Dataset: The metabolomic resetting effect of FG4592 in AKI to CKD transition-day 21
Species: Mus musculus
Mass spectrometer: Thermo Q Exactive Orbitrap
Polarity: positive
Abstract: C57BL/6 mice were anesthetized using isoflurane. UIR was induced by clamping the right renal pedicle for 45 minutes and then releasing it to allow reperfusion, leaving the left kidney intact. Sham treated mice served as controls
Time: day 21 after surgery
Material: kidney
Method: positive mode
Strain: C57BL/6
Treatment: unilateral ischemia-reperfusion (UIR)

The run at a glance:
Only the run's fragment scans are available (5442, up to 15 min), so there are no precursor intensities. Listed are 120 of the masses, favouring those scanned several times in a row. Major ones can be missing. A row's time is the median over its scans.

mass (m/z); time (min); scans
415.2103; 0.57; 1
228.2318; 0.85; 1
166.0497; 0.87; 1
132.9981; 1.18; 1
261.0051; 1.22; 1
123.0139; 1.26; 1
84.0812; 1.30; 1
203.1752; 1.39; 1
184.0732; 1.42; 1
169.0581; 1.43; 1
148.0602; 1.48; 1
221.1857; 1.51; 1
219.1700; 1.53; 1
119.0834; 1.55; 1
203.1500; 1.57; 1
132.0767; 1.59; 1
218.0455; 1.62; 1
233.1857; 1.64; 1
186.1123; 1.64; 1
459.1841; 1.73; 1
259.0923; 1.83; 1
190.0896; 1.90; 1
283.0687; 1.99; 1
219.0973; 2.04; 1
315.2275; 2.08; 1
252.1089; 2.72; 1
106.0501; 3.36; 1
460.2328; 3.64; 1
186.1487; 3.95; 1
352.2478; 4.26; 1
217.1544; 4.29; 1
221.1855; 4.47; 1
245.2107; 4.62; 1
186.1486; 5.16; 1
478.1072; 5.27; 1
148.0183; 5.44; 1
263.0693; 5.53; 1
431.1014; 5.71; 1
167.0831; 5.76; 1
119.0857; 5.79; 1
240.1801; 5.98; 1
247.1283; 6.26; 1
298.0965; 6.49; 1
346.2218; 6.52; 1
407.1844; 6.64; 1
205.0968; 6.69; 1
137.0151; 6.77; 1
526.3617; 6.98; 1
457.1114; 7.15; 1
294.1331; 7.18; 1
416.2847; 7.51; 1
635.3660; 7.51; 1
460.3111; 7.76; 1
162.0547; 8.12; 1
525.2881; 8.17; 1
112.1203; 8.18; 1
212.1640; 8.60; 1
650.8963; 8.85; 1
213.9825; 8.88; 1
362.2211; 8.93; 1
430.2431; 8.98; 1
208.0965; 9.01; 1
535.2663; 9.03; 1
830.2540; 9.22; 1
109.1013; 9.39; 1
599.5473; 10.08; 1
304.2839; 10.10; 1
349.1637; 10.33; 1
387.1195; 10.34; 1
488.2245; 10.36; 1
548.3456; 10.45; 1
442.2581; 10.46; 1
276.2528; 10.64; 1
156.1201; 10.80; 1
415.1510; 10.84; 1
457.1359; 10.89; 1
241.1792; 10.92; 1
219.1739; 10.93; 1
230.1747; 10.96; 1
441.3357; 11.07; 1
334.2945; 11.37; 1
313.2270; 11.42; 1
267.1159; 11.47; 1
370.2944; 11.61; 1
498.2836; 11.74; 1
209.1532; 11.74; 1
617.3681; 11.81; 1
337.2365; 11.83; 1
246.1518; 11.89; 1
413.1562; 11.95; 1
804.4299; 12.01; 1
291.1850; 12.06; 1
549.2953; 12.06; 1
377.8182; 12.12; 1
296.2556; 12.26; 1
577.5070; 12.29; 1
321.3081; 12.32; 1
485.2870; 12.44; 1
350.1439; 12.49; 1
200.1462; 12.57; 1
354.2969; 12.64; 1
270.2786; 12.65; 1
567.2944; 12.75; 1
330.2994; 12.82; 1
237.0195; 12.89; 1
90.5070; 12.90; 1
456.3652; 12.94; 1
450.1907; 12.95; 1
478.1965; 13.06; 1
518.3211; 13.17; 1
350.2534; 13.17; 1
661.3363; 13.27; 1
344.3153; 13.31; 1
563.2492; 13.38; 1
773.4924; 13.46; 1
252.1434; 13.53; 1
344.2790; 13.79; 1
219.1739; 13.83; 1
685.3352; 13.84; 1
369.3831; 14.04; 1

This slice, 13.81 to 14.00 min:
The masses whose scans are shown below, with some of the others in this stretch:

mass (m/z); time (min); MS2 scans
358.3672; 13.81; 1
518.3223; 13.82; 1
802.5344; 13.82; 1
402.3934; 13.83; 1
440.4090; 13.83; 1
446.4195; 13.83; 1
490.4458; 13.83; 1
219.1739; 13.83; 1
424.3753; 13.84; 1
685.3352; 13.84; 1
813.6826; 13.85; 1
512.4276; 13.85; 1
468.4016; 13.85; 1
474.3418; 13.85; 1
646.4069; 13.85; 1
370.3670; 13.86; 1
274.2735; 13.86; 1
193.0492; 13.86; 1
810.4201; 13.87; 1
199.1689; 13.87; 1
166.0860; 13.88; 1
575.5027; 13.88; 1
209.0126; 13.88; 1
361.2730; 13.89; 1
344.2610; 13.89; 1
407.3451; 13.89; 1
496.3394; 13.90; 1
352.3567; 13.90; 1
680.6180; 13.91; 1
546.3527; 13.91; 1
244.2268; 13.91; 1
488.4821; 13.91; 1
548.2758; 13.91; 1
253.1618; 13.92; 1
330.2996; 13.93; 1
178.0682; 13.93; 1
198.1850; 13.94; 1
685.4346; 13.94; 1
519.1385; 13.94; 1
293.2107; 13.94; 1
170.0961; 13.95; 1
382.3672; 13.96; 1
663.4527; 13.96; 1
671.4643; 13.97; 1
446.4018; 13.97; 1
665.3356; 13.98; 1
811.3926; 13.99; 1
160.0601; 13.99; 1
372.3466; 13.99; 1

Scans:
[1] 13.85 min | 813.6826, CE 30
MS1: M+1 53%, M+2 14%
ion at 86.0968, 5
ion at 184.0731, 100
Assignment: Lipid: SM 42:2;O2 (C47H93N2O6P, [M+H]+).
Assigned peaks:
  86.0968 = C5H12N+
  184.0731 = C5H15NO4P+

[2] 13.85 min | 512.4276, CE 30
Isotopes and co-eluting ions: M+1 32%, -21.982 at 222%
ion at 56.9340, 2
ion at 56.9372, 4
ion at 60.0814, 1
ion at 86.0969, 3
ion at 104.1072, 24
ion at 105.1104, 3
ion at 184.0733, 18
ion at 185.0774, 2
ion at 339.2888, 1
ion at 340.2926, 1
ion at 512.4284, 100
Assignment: Low-mass fragments fit 104.1072 C5H14NO+, 86.0969 C5H12N+, 60.0814 C3H10N+. Possible markers: 104.1072 (choline). Ranked ion formulas (unconfirmed): C28H59NNaO5+, score 0.13.

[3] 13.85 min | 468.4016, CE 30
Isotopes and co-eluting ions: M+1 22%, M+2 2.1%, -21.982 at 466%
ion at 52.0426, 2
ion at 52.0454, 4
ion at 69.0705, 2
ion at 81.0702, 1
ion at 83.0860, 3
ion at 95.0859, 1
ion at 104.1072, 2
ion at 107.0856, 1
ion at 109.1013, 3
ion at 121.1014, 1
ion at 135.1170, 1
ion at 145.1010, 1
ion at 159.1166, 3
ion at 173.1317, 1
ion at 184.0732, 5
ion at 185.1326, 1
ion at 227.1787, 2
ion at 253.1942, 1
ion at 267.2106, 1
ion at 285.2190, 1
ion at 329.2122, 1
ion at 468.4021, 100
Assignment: Low-mass fragments fit 145.1010 C11H13+, 135.1170 C10H15+, 121.1014 C9H13+, 109.1013 C8H13+, 107.0856 C8H11+, 104.1072 C5H14NO+, 95.0859 C7H11+, 83.0860 C6H11+, 81.0702 C6H9+, 69.0705 C5H9+. Possible markers: 104.1072 (choline).

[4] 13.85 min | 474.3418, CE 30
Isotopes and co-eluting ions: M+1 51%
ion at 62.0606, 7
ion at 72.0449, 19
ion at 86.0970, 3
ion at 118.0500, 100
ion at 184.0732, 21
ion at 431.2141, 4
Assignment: Formula only (level 4): ion C25H48NO7+; adduct uncertain.
Assigned peaks:
  62.0606 = C2H8NO+
  72.0449 = C3H6NO+
  118.0500 = C4H8NO3+

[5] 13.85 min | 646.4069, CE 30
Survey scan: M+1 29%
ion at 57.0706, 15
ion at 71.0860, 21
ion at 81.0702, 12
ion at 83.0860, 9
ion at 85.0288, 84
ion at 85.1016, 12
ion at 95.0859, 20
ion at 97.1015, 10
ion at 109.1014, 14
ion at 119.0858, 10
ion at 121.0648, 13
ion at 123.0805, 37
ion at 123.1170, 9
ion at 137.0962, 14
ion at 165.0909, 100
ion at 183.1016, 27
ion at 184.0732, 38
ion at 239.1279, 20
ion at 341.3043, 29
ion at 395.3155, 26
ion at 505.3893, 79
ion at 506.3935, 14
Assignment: Best ion formula, uncertain: C33H61NO9P+. (p = 0.77).
Assigned peaks:
  57.0706 = C4H9+
  71.0860 = C5H11+
  81.0702 = C6H9+
  83.0860 = C6H11+
  85.0288 = C4H5O2+
  85.1016 = C6H13+
  95.0859 = C7H11+
  97.1015 = C7H13+
  109.1014 = C8H13+
  119.0858 = C9H11+
  121.0648 = C8H9O+
  123.0805 = C8H11O+
  123.1170 = C9H15+
  137.0962 = C9H13O+
  165.0909 = C10H13O2+
  183.1016 = C10H15O3+
  184.0732 = C5H15NO4P+
  239.1279 = C13H19O4+
  395.3155 = C24H43O4+
  505.3893 = C31H53O5+

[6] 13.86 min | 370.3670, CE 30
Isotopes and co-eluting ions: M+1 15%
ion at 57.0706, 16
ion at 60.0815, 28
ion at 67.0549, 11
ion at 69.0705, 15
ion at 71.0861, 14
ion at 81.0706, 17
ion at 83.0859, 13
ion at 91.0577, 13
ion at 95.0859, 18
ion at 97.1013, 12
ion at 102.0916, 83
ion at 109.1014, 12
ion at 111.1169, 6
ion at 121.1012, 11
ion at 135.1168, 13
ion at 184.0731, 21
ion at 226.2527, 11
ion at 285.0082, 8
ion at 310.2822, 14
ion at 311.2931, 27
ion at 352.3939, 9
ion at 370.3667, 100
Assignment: Best ion formula, uncertain: C23H48NO2+. (p = 0.78).
Assigned peaks:
  57.0706 = C4H9+
  67.0549 = C5H7+
  69.0705 = C5H9+
  71.0861 = C5H11+
  81.0706 = C6H9+
  83.0859 = C6H11+
  95.0859 = C7H11+
  97.1013 = C7H13+
  109.1014 = C8H13+
  111.1169 = C8H15+
  121.1012 = C9H13+
  135.1168 = C10H15+
  226.2527 = C15H32N+
  370.3667 = precursor

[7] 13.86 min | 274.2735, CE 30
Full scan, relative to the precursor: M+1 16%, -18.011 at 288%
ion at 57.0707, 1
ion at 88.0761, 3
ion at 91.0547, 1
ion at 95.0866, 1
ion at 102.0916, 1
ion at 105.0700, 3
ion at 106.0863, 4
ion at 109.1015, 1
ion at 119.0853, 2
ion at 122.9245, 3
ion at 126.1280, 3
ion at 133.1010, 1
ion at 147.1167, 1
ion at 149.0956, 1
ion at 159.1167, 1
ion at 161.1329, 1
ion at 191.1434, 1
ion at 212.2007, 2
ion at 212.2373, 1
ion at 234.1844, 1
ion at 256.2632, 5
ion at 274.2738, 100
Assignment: The ion is C16H36NO2+. (p = 1.00).
Assigned peaks:
  57.0707 = C4H9+
  95.0866 = C7H11+
  109.1015 = C8H13+
  212.2007 = C13H26NO+
  212.2373 = C14H30N+ loss of C2H6O2
  256.2632 = C16H34NO+ loss of H2O
  274.2738 = precursor

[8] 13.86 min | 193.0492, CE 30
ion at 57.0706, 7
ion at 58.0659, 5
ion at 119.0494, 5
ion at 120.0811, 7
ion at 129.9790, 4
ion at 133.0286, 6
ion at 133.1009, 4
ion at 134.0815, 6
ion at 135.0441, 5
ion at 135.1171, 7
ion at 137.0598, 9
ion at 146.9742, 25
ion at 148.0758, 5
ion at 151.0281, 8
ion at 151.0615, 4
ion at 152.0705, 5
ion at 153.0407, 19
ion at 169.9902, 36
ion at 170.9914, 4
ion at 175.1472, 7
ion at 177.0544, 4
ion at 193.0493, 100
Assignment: No confident match or formula. The spectrum may be mixed.

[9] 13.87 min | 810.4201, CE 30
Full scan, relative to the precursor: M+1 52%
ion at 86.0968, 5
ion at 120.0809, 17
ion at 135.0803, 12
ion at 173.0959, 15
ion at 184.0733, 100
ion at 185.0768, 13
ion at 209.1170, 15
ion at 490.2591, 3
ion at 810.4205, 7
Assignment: Low-mass fragments fit 135.0803 C9H11O+, 120.0809 C8H10N+, 86.0968 C5H12N+. Possible markers: 120.0809 (phenylalanine immonium).

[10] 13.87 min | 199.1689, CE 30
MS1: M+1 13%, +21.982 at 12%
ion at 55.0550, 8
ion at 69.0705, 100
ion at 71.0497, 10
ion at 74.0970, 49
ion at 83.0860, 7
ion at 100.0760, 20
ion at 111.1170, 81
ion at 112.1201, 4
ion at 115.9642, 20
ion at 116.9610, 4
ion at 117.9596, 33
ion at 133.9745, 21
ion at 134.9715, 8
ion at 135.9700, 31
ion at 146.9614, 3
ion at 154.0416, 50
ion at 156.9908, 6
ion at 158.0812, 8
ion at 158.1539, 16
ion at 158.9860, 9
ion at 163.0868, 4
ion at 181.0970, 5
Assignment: Ion C12H23O2+, likely [M+H]+ of C12H22O2; structure open. Some main peaks are unassigned, so the spectrum may be mixed.

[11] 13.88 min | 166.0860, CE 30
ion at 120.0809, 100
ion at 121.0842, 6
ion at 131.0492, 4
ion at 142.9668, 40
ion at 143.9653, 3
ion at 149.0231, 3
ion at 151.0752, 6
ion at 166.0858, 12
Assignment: Likely Phenylalanine, NC(Cc1ccccc1)C(=O)O (C9H11NO2, [M+H]+). (p = 0.87) Class: Carboxylic acids and derivatives. The spectrum may be mixed.
Chance of each structure for C9H11NO2 [M+H]+:
  Phenylalanine, NC(Cc1ccccc1)C(=O)O (87%)
  not listed (13%)
Assigned peaks:
  120.0809 = C8H10N+ phenylalanine immonium
  166.0858 = precursor

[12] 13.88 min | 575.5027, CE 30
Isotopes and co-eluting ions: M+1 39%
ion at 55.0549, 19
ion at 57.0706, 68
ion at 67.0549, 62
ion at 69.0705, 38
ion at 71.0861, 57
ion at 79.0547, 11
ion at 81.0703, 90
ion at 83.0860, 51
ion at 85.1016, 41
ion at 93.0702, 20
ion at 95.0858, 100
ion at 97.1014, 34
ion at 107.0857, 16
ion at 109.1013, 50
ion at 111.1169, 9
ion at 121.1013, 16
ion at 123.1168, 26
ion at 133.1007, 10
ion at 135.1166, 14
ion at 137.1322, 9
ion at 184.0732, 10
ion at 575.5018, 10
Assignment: Ion C37H67O4+, likely [M+H-H2O]+ of C37H68O5; structure open. (p = 0.95). Class: Glycerolipids.
Assigned peaks:
  55.0549 = C4H7+
  57.0706 = C4H9+
  67.0549 = C5H7+
  69.0705 = C5H9+
  71.0861 = C5H11+
  79.0547 = C6H7+
  81.0703 = C6H9+
  83.0860 = C6H11+
  85.1016 = C6H13+
  93.0702 = C7H9+
  95.0858 = C7H11+
  97.1014 = C7H13+
  107.0857 = C8H11+
  109.1013 = C8H13+
  111.1169 = C8H15+
  121.1013 = C9H13+
  123.1168 = C9H15+
  133.1007 = C10H13+
  135.1166 = C10H15+
  137.1322 = C10H17+
  575.5018 = precursor

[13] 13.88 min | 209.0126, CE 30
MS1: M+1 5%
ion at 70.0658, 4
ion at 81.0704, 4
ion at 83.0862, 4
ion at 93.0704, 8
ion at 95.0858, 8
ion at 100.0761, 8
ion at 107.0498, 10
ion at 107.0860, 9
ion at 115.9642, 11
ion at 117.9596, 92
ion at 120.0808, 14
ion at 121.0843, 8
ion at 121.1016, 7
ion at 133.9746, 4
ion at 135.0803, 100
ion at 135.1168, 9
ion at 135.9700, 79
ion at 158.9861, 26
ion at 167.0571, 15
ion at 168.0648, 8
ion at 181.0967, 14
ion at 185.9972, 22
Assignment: Not annotated.

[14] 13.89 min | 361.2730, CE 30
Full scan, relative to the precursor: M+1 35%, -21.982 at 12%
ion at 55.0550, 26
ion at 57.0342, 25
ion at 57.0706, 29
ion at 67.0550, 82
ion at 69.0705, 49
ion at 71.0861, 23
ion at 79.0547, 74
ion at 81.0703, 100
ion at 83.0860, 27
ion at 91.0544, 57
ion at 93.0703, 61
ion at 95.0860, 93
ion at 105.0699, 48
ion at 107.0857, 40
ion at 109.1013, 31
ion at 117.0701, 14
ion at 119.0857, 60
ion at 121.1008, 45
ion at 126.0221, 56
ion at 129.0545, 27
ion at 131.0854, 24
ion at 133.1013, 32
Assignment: The ion is C23H37O3+. (p = 1.00).
Assigned peaks:
  55.0550 = C4H7+
  57.0342 = C3H5O+
  57.0706 = C4H9+
  67.0550 = C5H7+
  69.0705 = C5H9+
  71.0861 = C5H11+
  79.0547 = C6H7+
  81.0703 = C6H9+
  83.0860 = C6H11+
  91.0544 = C7H7+
  93.0703 = C7H9+
  95.0860 = C7H11+
  105.0699 = C8H9+
  107.0857 = C8H11+
  109.1013 = C8H13+
  117.0701 = C9H9+
  119.0857 = C9H11+
  121.1008 = C9H13+
  129.0545 = C6H9O3+
  131.0854 = C10H11+
  133.1013 = C10H13+

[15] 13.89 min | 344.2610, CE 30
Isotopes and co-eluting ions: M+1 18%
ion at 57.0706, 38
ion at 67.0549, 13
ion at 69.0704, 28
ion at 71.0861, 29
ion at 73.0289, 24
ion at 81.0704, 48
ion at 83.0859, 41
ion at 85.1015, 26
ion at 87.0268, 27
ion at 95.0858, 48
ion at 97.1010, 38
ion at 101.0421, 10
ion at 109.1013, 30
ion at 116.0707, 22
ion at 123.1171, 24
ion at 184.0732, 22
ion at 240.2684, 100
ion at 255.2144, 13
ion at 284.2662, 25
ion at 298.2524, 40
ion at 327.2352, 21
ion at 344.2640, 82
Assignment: Ion C19H38NO2S+, likely [M+H]+ of C19H37NO2S; structure open. (p = 0.90).
Chance of each structure for C19H37NO2S [M+H]+:
  CCCCCCCCCCCCCCCC1NC(C(=O)O)CS1 (in silico) (21%)
  not listed (79%)
Assigned peaks:
  57.0706 = C4H9+
  67.0549 = C5H7+
  69.0704 = C5H9+
  71.0861 = C5H11+
  73.0289 = C3H5O2+
  81.0704 = C6H9+
  83.0859 = C6H11+
  85.1015 = C6H13+
  87.0268 = C4H7S+
  95.0858 = C7H11+
  97.1010 = C7H13+
  101.0421 = C5H9S+
  109.1013 = C8H13+
  116.0707 = C5H10NO2+
  123.1171 = C9H15+
  240.2684 = C16H34N+
  255.2144 = C16H31S+ loss of C3H7NO2
  327.2352 = C19H35O2S+ loss of NH3
  344.2640 = precursor

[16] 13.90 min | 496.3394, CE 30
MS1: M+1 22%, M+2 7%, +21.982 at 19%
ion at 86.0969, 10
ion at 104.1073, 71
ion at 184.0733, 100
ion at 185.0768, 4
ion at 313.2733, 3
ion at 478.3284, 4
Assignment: Fragments are those of a lysophosphatidylcholine. Mass fits LPC 16:0, C24H50NO7P, as [M+H]+. Branching and the place of the chain on the backbone are not determined.
Assigned peaks:
  86.0969 = C5H12N+
  104.1073 = C5H14NO+
  184.0733 = C5H15NO4P+

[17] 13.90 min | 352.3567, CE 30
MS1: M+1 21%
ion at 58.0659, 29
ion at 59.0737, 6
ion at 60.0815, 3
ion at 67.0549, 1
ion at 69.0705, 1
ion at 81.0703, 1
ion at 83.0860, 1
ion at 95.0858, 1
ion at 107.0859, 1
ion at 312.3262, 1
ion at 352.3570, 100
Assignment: The ion is C23H46NO+. (p = 0.99).
Chance of each structure for C23H46NO [M]+:
  CCCCCCCCC=CCCCCCCCCC(=O)C[N+](C)(C)C (in silico) (8%)
  trimethyl-[(Z)-3-oxoicos-11-en-2-yl]azanium, CCCCCCCCC=CCCCCCCCC(=O)C(C)[N+](C)(C)C (4%)
  not listed (88%)
Assigned peaks:
  58.0659 = C3H8N+
  60.0815 = C3H10N+
  81.0703 = C6H9+
  95.0858 = C7H11+
  352.3570 = precursor

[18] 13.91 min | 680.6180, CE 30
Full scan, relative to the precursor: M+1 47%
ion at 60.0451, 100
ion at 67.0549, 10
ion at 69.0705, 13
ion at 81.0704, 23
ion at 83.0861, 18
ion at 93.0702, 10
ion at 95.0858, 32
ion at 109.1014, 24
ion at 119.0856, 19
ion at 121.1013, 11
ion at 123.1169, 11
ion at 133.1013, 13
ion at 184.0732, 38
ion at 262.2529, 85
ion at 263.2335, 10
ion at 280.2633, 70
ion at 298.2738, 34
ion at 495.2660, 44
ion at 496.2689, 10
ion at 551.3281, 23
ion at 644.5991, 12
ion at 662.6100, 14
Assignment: Neutral losses: H2O to 662.6100, 2 H2O to 644.5991. Low-mass fragments fit 133.1013 C10H13+, 123.1169 C9H15+, 121.1013 C9H13+, 119.0856 C9H11+, 109.1014 C8H13+, 95.0858 C7H11+, 93.0702 C7H9+, 83.0861 C6H11+, 81.0704 C6H9+, 69.0705 C5H9+, 67.0549 C5H7+.

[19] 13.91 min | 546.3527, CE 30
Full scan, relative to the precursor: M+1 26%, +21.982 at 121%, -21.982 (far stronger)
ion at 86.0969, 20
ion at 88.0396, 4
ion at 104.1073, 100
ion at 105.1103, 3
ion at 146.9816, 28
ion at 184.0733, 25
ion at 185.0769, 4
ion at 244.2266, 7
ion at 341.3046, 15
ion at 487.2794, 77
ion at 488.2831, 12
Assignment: Lipid LPC 18:0 (C26H54NO7P, [M+Na]+), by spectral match. Class: lysophosphatidylcholine.
Assigned peaks:
  86.0969 = C5H12N+
  104.1073 = C5H14NO+
  146.9816 = C2H5NaO4P+
  341.3046 = C21H41O3+
  487.2794 = C23H45NaO7P+ loss of C3H9N

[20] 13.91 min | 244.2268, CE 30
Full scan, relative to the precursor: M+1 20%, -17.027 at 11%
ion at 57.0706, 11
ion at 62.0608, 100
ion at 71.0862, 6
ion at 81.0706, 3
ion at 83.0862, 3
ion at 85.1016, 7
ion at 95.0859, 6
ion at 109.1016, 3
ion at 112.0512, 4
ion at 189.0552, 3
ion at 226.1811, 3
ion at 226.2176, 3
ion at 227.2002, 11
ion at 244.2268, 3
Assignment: N-lauroylethanolamine, CCCCCCCCCCCC(=O)NCCO or a close isomer (C14H29NO2, [M+H]+). (p = 0.92). Class: Organonitrogen compounds.
Assigned peaks:
  57.0706 = C4H9+
  62.0608 = C2H8NO+
  71.0862 = C5H11+
  85.1016 = C6H13+
  95.0859 = C7H11+
  227.2002 = C14H27O2+ loss of NH3
  244.2268 = precursor

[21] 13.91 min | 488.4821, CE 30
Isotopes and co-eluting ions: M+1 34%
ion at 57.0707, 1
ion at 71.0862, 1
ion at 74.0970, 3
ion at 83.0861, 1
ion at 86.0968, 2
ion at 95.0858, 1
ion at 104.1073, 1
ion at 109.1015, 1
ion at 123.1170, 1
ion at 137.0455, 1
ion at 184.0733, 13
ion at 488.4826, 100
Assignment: Low-mass fragments fit 86.0968 C5H12N+, 83.0861 C6H11+, 74.0970 C4H12N+, 71.0862 C5H11+.

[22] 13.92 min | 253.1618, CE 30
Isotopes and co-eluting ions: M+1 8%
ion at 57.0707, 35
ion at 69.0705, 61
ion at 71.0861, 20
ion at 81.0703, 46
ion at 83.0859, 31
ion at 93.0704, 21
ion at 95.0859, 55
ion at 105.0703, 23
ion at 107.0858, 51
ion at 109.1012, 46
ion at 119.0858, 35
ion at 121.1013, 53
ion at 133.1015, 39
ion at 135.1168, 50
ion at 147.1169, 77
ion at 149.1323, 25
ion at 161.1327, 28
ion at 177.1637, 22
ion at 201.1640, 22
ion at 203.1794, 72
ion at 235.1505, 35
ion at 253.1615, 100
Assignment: Best ion formula, uncertain: C15H25OS+. (p = 0.79).
Assigned peaks:
  57.0707 = C4H9+
  69.0705 = C5H9+
  71.0861 = C5H11+
  81.0703 = C6H9+
  83.0859 = C6H11+
  93.0704 = C7H9+
  95.0859 = C7H11+
  105.0703 = C8H9+
  107.0858 = C8H11+
  109.1012 = C8H13+
  119.0858 = C9H11+
  121.1013 = C9H13+
  133.1015 = C10H13+
  135.1168 = C10H15+
  147.1169 = C11H15+
  149.1323 = C11H17+
  161.1327 = C12H17+ loss of C3H8OS
  177.1637 = C13H21+ loss of C2H4OS
  201.1640 = C15H21+
  203.1794 = C15H23+ loss of H2OS
  253.1615 = precursor

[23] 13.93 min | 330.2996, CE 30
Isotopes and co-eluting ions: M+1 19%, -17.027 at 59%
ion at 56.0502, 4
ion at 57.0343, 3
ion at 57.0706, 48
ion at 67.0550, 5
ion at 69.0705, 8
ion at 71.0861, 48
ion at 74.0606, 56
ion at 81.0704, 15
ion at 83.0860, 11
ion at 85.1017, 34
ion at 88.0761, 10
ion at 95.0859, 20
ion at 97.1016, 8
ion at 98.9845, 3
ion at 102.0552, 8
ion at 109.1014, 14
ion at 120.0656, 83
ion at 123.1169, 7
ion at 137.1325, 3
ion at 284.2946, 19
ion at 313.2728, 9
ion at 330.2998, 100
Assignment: Ion C19H40NO3+, likely [M+H]+ of C19H39NO3; structure open. (p = 0.86). Class: Carboxylic acids and derivatives.
Assigned peaks:
  56.0502 = C3H6N+
  57.0706 = C4H9+
  67.0550 = C5H7+
  69.0705 = C5H9+
  71.0861 = C5H11+
  74.0606 = C3H8NO+
  81.0704 = C6H9+
  83.0860 = C6H11+
  85.1017 = C6H13+
  88.0761 = C4H10NO+
  95.0859 = C7H11+
  97.1016 = C7H13+
  102.0552 = C4H8NO2+
  109.1014 = C8H13+
  120.0656 = C4H10NO3+
  123.1169 = C9H15+
  284.2946 = C18H38NO+ loss of CH2O2
  330.2998 = precursor

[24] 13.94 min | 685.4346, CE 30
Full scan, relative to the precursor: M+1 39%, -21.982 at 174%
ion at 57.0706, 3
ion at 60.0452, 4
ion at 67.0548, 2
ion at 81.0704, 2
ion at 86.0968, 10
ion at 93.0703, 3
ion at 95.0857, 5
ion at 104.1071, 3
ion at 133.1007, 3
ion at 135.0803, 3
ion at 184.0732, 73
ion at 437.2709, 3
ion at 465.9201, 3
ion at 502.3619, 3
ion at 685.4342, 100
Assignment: Low-mass fragments fit 95.0857 C7H11+, 86.0968 C5H12N+.

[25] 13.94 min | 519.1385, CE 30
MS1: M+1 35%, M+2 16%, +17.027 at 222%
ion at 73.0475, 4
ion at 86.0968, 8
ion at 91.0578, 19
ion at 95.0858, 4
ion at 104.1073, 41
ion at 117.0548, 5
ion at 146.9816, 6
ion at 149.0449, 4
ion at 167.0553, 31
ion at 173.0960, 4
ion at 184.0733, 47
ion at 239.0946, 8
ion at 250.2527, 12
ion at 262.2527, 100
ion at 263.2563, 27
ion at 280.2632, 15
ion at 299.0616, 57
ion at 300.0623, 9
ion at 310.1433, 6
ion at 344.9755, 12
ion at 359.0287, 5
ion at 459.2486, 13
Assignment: Reads as siloxane background ion. (p = 0.95)

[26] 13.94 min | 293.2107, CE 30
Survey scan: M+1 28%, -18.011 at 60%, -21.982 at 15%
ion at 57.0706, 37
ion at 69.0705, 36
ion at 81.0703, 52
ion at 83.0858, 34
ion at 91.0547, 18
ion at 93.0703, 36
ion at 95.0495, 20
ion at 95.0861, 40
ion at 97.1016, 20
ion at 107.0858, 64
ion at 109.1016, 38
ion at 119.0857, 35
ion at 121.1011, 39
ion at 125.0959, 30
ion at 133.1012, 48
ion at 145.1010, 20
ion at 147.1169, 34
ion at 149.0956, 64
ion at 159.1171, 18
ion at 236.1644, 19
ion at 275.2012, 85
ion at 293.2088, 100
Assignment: Neutral losses: H2O to 275.2012. Low-mass fragments fit 159.1171 C12H15+, 147.1169 C11H15+, 145.1010 C11H13+, 133.1012 C10H13+, 125.0959 C8H13O+, 121.1011 C9H13+, 119.0857 C9H11+, 109.1016 C8H13+, 107.0858 C8H11+, 97.1016 C7H13+, 95.0861 C7H11+, 95.0495 C6H7O+, 93.0703 C7H9+, 91.0547 C7H7+, 83.0858 C6H11+, 81.0703 C6H9+, 69.0705 C5H9+. Possible markers: 91.0547 (benzyl or tropylium).

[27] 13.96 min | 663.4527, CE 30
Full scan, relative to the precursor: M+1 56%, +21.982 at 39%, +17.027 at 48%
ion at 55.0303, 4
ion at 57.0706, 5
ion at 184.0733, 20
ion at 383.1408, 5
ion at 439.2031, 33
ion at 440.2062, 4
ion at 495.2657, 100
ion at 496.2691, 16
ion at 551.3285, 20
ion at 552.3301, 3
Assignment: Likely Tris(2,4-di-tert-butylphenyl)phosphate, CC(C)(C)c1ccc(OP(=O)(Oc2ccc(C(C)(C)C)cc2C(C)(C)C)Oc2ccc(C(C)(C)C)cc2C(C)(C)C)c(C(C)(C)C)c1 (C42H63O4P, [M+H]+). (p = 0.81). Class: Organic phosphoric acids and derivatives.
Chance of each structure for C42H63O4P [M+H]+:
  Tris(2,4-di-tert-butylphenyl)phosphate, CC(C)(C)c1ccc(OP(=O)(Oc2ccc(C(C)(C)C)cc2C(C)(C)C)Oc2ccc(C(C)(C)C)cc2C(C)(C)C)c(C(C)(C)C)c1 (81%)
  not listed (19%)
Assigned peaks:
  57.0706 = C4H9+
  383.1408 = C22H24O4P+
  439.2031 = C26H32O4P+
  495.2657 = C30H40O4P+
  551.3285 = C34H48O4P+

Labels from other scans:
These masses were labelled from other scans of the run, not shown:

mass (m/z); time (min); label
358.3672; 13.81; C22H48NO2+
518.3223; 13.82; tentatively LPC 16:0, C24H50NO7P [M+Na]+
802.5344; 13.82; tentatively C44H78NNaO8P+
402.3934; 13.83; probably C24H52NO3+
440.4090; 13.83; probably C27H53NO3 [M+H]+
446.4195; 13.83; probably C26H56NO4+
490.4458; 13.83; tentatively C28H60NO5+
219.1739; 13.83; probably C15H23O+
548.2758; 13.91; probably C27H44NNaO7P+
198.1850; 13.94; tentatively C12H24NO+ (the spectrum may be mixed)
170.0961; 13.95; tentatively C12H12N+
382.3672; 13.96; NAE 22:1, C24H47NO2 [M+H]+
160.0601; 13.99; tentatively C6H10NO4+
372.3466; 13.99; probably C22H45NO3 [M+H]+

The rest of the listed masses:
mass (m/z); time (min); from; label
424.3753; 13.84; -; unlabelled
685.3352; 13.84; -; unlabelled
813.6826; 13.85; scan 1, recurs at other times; SM 42:2;O2, C47H93N2O6P [M+H]+ (perhaps background, or a peak's tail)
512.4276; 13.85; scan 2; unlabelled
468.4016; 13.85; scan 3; unlabelled
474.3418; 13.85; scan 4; C25H48NO7+
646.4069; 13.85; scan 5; tentatively C33H61NO9P+
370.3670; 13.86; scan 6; tentatively C23H48NO2+
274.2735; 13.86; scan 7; C16H36NO2+
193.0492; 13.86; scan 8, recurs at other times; unlabelled (perhaps background, or a peak's tail)
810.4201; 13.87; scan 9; unlabelled
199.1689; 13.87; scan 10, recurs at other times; probably C12H22O2 [M+H]+ (the spectrum may be mixed) (perhaps background, or a peak's tail)
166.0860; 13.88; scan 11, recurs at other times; likely Phenylalanine, C9H11NO2 [M+H]+ (the spectrum may be mixed) (perhaps background, or a peak's tail)
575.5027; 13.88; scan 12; probably C37H68O5 [M+H-H2O]+
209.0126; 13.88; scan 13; unlabelled
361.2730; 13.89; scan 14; C23H37O3+
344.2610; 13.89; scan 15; probably C19H37NO2S [M+H]+
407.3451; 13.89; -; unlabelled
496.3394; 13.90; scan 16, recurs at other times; LPC 16:0, C24H50NO7P [M+H]+ (perhaps background, or a peak's tail)
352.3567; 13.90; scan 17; C23H46NO+
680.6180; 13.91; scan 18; unlabelled
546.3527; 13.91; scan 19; putatively LPC 18:0, C26H54NO7P [M+Na]+
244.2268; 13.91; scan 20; N-lauroylethanolamine or an isomer, C14H29NO2 [M+H]+
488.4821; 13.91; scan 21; unlabelled
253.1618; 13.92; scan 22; tentatively C15H25OS+
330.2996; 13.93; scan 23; probably C19H39NO3 [M+H]+
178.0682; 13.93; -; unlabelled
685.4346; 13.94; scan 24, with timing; probably [M+Na]+ of the molecule that gives 663.4527 (likely Tris(2,4-di-tert-butylphenyl)phosphate), usually a lab contaminant
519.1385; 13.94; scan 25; probably a siloxane background ion
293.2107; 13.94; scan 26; unlabelled
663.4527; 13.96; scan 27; likely Tris(2,4-di-tert-butylphenyl)phosphate, C42H63O4P [M+H]+, usually a lab contaminant
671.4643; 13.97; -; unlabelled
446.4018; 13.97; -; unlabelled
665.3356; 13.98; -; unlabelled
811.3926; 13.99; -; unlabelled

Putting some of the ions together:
- At 13.96 min, 2 masses probably come from one molecule, likely Tris(2,4-di-tert-butylphenyl)phosphate (C42H63O4P), usually a lab contaminant: 663.4527 [M+H]+ and 685.4346 [M+Na]+.